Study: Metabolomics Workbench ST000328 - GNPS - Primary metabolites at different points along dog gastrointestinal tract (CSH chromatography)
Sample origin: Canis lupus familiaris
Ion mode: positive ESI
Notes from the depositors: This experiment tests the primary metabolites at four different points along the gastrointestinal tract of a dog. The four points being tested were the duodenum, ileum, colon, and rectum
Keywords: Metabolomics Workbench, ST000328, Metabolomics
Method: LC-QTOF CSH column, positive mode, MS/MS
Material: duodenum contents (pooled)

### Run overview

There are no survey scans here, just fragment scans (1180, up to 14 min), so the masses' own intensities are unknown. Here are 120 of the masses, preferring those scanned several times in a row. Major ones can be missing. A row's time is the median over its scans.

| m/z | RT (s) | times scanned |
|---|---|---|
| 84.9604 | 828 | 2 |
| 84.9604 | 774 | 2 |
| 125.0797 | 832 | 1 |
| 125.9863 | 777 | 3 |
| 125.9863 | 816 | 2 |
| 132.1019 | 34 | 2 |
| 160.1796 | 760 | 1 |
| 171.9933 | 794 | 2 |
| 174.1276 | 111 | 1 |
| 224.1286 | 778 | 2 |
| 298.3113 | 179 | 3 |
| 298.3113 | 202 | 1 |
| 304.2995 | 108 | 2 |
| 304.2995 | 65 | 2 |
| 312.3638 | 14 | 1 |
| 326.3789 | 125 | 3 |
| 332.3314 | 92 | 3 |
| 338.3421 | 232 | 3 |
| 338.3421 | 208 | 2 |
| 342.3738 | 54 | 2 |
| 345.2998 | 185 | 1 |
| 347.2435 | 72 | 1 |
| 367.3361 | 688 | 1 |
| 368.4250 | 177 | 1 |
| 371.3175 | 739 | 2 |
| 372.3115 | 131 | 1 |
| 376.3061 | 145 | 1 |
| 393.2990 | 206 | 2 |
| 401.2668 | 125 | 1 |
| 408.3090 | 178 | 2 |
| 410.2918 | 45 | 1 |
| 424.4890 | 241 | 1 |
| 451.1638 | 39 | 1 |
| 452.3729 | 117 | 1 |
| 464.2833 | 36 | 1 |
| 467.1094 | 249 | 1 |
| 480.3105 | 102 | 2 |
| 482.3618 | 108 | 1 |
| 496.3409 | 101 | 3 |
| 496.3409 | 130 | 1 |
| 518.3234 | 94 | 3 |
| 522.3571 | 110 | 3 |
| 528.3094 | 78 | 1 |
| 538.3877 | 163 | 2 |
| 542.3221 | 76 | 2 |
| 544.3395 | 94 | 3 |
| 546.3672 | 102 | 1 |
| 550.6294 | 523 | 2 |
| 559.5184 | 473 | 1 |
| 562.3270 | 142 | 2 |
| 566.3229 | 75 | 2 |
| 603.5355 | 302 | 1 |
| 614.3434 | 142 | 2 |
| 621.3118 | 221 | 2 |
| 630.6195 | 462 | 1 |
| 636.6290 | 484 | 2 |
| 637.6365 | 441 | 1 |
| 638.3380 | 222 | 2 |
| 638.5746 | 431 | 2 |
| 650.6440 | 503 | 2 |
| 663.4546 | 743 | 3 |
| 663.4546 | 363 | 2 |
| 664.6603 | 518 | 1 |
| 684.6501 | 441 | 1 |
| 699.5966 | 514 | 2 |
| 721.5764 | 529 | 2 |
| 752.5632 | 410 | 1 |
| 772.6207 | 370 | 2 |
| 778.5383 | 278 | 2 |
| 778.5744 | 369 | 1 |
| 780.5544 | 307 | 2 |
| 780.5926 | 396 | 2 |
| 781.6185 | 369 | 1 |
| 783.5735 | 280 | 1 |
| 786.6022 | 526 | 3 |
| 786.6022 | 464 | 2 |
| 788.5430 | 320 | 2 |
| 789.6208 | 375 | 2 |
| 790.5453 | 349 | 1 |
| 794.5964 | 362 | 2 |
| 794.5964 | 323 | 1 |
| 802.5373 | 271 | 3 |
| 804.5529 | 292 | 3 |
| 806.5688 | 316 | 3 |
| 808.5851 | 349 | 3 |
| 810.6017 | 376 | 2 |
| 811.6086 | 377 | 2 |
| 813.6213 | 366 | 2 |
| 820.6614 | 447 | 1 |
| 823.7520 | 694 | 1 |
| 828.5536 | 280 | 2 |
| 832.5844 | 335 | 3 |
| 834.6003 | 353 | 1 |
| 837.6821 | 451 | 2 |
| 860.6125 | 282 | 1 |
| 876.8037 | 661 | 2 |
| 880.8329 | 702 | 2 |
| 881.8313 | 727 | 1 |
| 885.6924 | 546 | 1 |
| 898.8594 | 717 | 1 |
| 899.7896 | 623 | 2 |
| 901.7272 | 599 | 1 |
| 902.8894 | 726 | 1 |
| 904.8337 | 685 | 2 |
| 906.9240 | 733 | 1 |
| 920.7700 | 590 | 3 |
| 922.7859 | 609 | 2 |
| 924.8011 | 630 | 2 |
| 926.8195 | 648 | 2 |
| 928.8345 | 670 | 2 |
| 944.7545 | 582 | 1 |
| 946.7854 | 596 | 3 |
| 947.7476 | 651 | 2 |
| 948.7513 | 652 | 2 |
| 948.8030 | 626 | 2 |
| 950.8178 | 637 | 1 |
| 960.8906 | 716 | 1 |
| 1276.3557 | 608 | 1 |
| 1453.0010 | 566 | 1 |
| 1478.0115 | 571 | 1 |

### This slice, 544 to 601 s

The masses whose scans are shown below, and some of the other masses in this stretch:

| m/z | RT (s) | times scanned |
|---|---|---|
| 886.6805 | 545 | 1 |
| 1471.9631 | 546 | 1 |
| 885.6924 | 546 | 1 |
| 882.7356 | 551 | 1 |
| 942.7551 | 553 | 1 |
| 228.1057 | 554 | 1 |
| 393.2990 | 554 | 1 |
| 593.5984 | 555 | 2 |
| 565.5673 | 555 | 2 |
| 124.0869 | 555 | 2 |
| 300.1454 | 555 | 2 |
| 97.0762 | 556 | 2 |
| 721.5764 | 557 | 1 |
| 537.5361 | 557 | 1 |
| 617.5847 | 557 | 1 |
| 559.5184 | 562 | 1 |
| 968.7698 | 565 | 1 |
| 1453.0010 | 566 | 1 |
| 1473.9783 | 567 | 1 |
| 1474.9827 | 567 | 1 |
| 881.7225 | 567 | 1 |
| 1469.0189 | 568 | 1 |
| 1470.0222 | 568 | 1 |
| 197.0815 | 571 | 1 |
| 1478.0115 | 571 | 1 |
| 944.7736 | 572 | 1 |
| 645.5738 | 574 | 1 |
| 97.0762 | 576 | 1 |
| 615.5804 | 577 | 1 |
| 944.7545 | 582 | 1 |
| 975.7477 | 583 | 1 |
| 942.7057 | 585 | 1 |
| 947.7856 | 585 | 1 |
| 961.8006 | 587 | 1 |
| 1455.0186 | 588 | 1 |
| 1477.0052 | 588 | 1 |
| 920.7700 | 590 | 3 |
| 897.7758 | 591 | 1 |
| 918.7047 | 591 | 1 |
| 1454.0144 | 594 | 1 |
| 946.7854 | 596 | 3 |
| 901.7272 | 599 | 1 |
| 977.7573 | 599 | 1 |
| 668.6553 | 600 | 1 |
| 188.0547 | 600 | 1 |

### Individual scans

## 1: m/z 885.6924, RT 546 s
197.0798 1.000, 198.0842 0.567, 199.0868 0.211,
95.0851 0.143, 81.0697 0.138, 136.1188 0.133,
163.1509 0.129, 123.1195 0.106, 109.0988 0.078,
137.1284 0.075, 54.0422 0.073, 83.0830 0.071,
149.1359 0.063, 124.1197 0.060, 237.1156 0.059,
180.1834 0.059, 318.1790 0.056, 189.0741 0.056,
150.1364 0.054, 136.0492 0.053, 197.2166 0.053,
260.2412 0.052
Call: Small ions: 95.0851 C7H11+, 81.0697 C6H9+. No formula scored well. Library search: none.

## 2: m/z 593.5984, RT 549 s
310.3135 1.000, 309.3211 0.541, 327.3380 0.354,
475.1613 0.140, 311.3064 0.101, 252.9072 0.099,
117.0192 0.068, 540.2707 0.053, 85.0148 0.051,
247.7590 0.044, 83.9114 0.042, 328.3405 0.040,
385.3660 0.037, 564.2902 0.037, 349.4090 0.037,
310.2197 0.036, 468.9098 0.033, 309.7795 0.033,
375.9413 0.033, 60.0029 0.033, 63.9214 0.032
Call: The ion is C38H77N2O2+. This scan alone may not settle the call.

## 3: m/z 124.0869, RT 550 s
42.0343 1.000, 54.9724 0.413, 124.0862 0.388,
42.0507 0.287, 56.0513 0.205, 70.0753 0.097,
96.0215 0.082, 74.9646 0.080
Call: Tentatively 3,3'-Iminobispropanenitrile, N#CCCNCCC#N (C6H9N3, [M+H]+). Estimated probability 0.62. Class: Organonitrogen compounds.
Chance of each structure for C6H9N3 [M+H]+:
  3,3'-Iminobispropanenitrile, N#CCCNCCC#N: 0.62
  not listed: 0.38

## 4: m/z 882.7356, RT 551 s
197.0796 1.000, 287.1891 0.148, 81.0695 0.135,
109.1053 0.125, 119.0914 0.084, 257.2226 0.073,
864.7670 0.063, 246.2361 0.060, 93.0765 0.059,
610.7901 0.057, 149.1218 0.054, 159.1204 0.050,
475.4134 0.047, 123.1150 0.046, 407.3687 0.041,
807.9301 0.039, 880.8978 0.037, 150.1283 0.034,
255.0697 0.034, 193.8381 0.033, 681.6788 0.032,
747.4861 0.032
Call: Peaks explained: 475.4134 C31H55O3+, 407.3687 C30H47+, 81.0695 C6H9+. Ion C59H96NO4+, likely [M+NH4]+ of C59H92O4; structure open.

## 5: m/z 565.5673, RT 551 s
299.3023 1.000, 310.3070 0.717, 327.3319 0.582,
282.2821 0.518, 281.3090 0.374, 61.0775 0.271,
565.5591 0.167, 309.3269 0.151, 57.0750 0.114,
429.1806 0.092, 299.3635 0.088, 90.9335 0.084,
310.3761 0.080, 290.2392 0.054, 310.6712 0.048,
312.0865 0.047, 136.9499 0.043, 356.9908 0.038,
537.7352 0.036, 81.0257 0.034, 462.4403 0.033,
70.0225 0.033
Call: Ion formula probably C36H73N2O2+. Much of the strong signal is not assigned to this ion.

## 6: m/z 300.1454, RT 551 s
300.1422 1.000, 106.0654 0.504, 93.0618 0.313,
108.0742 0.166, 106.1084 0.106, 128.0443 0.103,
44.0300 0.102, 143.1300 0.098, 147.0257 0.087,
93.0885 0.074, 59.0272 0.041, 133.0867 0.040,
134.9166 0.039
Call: Small ions: 133.0867 C6H13O3+, 106.0654 C7H8N+. No formula scored well. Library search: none.

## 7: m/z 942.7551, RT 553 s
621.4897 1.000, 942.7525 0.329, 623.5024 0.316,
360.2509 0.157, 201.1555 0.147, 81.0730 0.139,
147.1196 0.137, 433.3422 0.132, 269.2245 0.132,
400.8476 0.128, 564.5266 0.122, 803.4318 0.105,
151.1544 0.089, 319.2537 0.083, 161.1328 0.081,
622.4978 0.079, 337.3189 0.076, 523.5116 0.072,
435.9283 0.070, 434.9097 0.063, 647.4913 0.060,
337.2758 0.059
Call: Assigned product ions: 623.5024 C41H67O4+, 622.4978 C44H64NO+, 621.4897 C41H65O4+, 161.1328 C12H17+. Level 3: TG 58:11 | C61H96O6 | [M+NH4]+.

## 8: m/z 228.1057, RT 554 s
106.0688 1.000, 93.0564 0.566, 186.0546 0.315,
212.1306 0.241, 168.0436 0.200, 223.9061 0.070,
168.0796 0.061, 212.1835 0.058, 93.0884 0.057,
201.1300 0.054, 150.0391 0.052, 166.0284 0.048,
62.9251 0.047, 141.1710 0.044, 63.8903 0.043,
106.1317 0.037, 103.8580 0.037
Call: Ion formula probably C11H18NO2S+. The call may need more than this one scan. Estimated probability 0.79.

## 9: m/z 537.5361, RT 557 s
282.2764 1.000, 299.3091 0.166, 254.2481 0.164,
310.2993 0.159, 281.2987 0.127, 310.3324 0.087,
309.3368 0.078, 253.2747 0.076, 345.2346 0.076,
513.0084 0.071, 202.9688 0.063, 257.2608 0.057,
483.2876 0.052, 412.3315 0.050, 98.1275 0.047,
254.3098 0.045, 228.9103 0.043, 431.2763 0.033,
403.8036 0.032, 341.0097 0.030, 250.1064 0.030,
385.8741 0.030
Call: Ion formula probably C34H69N2O2+.

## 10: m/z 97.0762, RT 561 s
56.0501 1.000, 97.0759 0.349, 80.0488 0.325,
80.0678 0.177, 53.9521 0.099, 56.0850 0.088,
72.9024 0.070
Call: Peaks explained: 80.0488 C5H6N+, 56.0501 C3H6N+. The ion is C5H9N2+. Estimated probability 0.97.

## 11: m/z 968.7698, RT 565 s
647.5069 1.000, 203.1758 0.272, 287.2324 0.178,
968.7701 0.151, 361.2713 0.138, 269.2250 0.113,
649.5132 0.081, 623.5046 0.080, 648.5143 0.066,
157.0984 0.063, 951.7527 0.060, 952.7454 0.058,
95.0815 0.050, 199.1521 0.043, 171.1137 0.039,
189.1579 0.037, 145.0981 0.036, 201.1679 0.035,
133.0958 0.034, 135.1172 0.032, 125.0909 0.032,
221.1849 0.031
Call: Ion formula probably C63H102NO6+. Estimated probability 0.85. Class: Glycerolipids. This scan alone may not settle the call.

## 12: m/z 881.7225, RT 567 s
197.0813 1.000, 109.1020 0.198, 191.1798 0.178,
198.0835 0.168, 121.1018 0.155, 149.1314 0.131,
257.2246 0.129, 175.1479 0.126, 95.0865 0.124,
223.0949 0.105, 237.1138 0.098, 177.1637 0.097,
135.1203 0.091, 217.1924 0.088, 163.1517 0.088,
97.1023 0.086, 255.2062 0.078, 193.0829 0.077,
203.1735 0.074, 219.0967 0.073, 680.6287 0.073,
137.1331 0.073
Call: Small ions: 137.1331 C10H17+, 121.1018 C9H13+, 109.1020 C8H13+, 95.0865 C7H11+. No formula scored well. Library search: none.

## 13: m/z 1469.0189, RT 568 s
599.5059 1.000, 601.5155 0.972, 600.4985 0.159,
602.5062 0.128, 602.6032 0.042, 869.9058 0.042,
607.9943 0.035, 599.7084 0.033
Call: Ion formula probably C81H148NO17P2+. Much of the strong signal is not assigned to this ion.

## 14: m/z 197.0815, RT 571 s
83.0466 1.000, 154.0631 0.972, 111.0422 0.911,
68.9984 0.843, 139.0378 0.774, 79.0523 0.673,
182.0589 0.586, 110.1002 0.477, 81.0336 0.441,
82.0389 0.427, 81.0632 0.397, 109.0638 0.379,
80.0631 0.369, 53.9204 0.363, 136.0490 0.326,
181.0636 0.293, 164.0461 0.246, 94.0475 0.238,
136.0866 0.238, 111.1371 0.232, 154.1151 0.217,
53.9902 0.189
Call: Ion formula probably C10H13O4+. Much of the strong signal is not assigned to this ion.

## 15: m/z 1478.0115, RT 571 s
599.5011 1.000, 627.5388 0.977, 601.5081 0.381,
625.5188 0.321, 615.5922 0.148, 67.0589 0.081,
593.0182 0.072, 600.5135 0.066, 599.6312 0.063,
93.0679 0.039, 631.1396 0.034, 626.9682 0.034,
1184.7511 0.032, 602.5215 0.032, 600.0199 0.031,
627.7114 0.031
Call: Ion formula probably C83H147O17P2+. Much of the strong signal is not assigned to this ion.

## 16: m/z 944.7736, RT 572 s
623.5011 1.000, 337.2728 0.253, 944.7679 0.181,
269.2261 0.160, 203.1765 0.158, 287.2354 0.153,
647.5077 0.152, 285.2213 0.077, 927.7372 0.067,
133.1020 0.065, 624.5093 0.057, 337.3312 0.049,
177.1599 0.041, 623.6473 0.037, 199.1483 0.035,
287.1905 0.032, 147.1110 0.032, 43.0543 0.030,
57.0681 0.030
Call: Assigned product ions: 623.5011 C41H67O4+, 337.2728 C21H37O3+, 269.2261 C20H29+. [M+NH4]+ of TG 58:10, C61H98O6 (rule-based lipid annotation). Only the total of carbons and double bonds is known.

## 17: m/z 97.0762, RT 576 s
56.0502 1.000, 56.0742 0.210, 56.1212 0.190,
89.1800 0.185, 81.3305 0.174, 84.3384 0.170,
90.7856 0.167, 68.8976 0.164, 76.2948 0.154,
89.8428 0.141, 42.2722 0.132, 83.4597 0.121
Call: The ion is C5H9N2+. Much of the strong signal is not assigned to this ion.

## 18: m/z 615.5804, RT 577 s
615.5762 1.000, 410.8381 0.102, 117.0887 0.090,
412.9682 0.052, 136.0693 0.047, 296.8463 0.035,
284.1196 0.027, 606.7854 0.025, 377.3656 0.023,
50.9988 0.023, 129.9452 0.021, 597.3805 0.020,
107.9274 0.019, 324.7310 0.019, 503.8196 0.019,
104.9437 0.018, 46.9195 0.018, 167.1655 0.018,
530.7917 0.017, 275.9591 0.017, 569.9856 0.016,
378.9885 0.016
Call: Likely inorganic or metal-containing ion. Estimated probability 0.65.

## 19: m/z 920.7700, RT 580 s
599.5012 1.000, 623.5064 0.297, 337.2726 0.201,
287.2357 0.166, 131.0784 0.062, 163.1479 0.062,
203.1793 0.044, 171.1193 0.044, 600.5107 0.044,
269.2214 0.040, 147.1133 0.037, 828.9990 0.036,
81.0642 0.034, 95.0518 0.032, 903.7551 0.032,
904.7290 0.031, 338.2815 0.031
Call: Fragment formulas: 623.5064 C41H67O4+, 599.5012 C39H67O4+, 337.2726 C21H37O3+. Lipid: TG 56:8 (C59H98O6, [M+NH4]+).

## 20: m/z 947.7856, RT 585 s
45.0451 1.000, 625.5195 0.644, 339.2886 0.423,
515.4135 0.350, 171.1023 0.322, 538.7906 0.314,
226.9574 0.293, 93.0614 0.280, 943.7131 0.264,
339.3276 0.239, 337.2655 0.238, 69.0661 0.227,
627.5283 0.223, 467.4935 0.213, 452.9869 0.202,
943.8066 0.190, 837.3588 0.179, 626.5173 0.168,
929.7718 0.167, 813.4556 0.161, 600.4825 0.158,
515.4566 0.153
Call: Mass differences fit H2O to 929.7718. Ion formula probably C61H104NO6+. What was isolated is the M+1 isotope of that ion.

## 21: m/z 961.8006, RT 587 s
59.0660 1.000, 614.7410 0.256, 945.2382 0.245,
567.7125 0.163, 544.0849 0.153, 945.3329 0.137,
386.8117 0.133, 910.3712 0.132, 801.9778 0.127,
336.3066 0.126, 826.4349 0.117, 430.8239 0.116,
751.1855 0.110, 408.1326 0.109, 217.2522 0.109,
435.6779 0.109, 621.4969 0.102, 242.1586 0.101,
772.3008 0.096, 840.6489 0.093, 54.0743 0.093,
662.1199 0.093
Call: The ion is C61H105N2O6+. This ion alone may not settle the call. Much of the strong signal is not assigned to this ion.

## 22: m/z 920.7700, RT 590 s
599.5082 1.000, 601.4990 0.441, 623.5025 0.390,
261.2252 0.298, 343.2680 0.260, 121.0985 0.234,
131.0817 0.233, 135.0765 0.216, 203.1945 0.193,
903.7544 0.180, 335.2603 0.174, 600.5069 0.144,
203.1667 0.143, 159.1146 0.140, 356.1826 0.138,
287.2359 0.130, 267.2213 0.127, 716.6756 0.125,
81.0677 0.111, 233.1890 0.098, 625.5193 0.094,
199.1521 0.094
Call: Fragments: 716.6756 C43H90NO6+, 625.5193 C41H69O4+, 623.5025 C41H67O4+, 601.4990 C42H65O2+, 287.2359 C20H31O+, 233.1890 C16H25O+. The ion is C59H102NO6+. Estimated probability 0.99. Class: Glycerolipids.

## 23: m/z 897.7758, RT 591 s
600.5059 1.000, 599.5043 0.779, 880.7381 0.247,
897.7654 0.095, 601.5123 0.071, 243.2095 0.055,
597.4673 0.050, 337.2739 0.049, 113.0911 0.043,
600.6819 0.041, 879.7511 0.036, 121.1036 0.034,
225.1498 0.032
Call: The ion is C57H102NO6+. Estimated probability 0.97. Class: Glycerolipids. What was isolated is the M+1 isotope of that ion.

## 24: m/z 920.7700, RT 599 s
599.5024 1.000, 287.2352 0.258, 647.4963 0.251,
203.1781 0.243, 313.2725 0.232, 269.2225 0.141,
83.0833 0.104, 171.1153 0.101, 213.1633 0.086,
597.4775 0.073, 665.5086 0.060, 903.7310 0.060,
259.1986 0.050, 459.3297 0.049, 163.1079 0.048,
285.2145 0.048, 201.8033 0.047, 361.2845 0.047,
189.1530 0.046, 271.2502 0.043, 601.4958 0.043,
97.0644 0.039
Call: Peaks explained: 599.5024 C39H67O4+, 313.2725 C19H37O3+. Ion C59H102NO6+, likely [M+NH4]+ of C59H98O6; structure open. Estimated probability 0.99. Class: Glycerolipids.

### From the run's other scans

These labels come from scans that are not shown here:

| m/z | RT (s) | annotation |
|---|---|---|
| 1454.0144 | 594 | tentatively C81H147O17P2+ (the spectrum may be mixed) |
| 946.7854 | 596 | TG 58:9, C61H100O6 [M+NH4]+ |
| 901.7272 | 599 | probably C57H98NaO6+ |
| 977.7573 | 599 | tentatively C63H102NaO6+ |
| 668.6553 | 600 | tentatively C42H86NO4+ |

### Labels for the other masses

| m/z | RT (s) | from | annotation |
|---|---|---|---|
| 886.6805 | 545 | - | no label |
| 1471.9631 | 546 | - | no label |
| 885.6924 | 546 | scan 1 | no label |
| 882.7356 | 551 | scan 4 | probably C59H92O4 [M+NH4]+ |
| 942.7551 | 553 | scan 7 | TG 58:11, C61H96O6 [M+NH4]+ |
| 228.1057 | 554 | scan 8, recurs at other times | tentatively C11H18NO2S+ (perhaps background, or a peak's tail) |
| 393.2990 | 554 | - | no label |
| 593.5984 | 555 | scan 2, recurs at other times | probably C38H77N2O2+ (perhaps background, or a peak's tail) |
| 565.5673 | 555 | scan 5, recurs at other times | tentatively C36H73N2O2+ (the spectrum may be mixed) (perhaps background, or a peak's tail) |
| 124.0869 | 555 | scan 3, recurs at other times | tentatively 3,3'-Iminobispropanenitrile, C6H9N3 [M+H]+ (perhaps background, or a peak's tail) |
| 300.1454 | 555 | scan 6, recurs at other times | no label (perhaps background, or a peak's tail) |
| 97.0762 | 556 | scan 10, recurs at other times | C5H9N2+ (perhaps background, or a peak's tail) |
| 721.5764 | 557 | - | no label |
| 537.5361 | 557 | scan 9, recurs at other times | tentatively C34H69N2O2+ (perhaps background, or a peak's tail) |
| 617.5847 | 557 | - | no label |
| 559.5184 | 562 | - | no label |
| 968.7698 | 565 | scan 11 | tentatively C63H102NO6+ |
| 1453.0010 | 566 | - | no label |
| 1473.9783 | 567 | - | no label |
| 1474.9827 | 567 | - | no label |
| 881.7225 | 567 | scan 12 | no label |
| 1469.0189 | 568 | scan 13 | tentatively C81H148NO17P2+ (the spectrum may be mixed) |
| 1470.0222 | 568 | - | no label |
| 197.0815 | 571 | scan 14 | tentatively C10H13O4+ (the spectrum may be mixed) |
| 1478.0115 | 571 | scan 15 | tentatively C83H147O17P2+ (the spectrum may be mixed) |
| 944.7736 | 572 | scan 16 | TG 58:10, C61H98O6 [M+NH4]+ |
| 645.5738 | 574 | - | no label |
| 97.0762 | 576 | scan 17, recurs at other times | probably C5H9N2+ (the spectrum may be mixed) (perhaps background, or a peak's tail) |
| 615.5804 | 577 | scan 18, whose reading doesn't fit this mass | no label |
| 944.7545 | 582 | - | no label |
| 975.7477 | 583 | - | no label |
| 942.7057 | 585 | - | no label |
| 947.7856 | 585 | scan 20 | perhaps an isotope peak of C61H104NO6+ |
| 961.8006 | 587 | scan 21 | probably C61H105N2O6+ (the spectrum may be mixed) |
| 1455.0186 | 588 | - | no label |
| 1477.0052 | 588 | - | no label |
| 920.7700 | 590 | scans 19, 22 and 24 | TG 56:8, C59H98O6 [M+NH4]+ |
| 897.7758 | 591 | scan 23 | perhaps an isotope peak of C57H102NO6+ |
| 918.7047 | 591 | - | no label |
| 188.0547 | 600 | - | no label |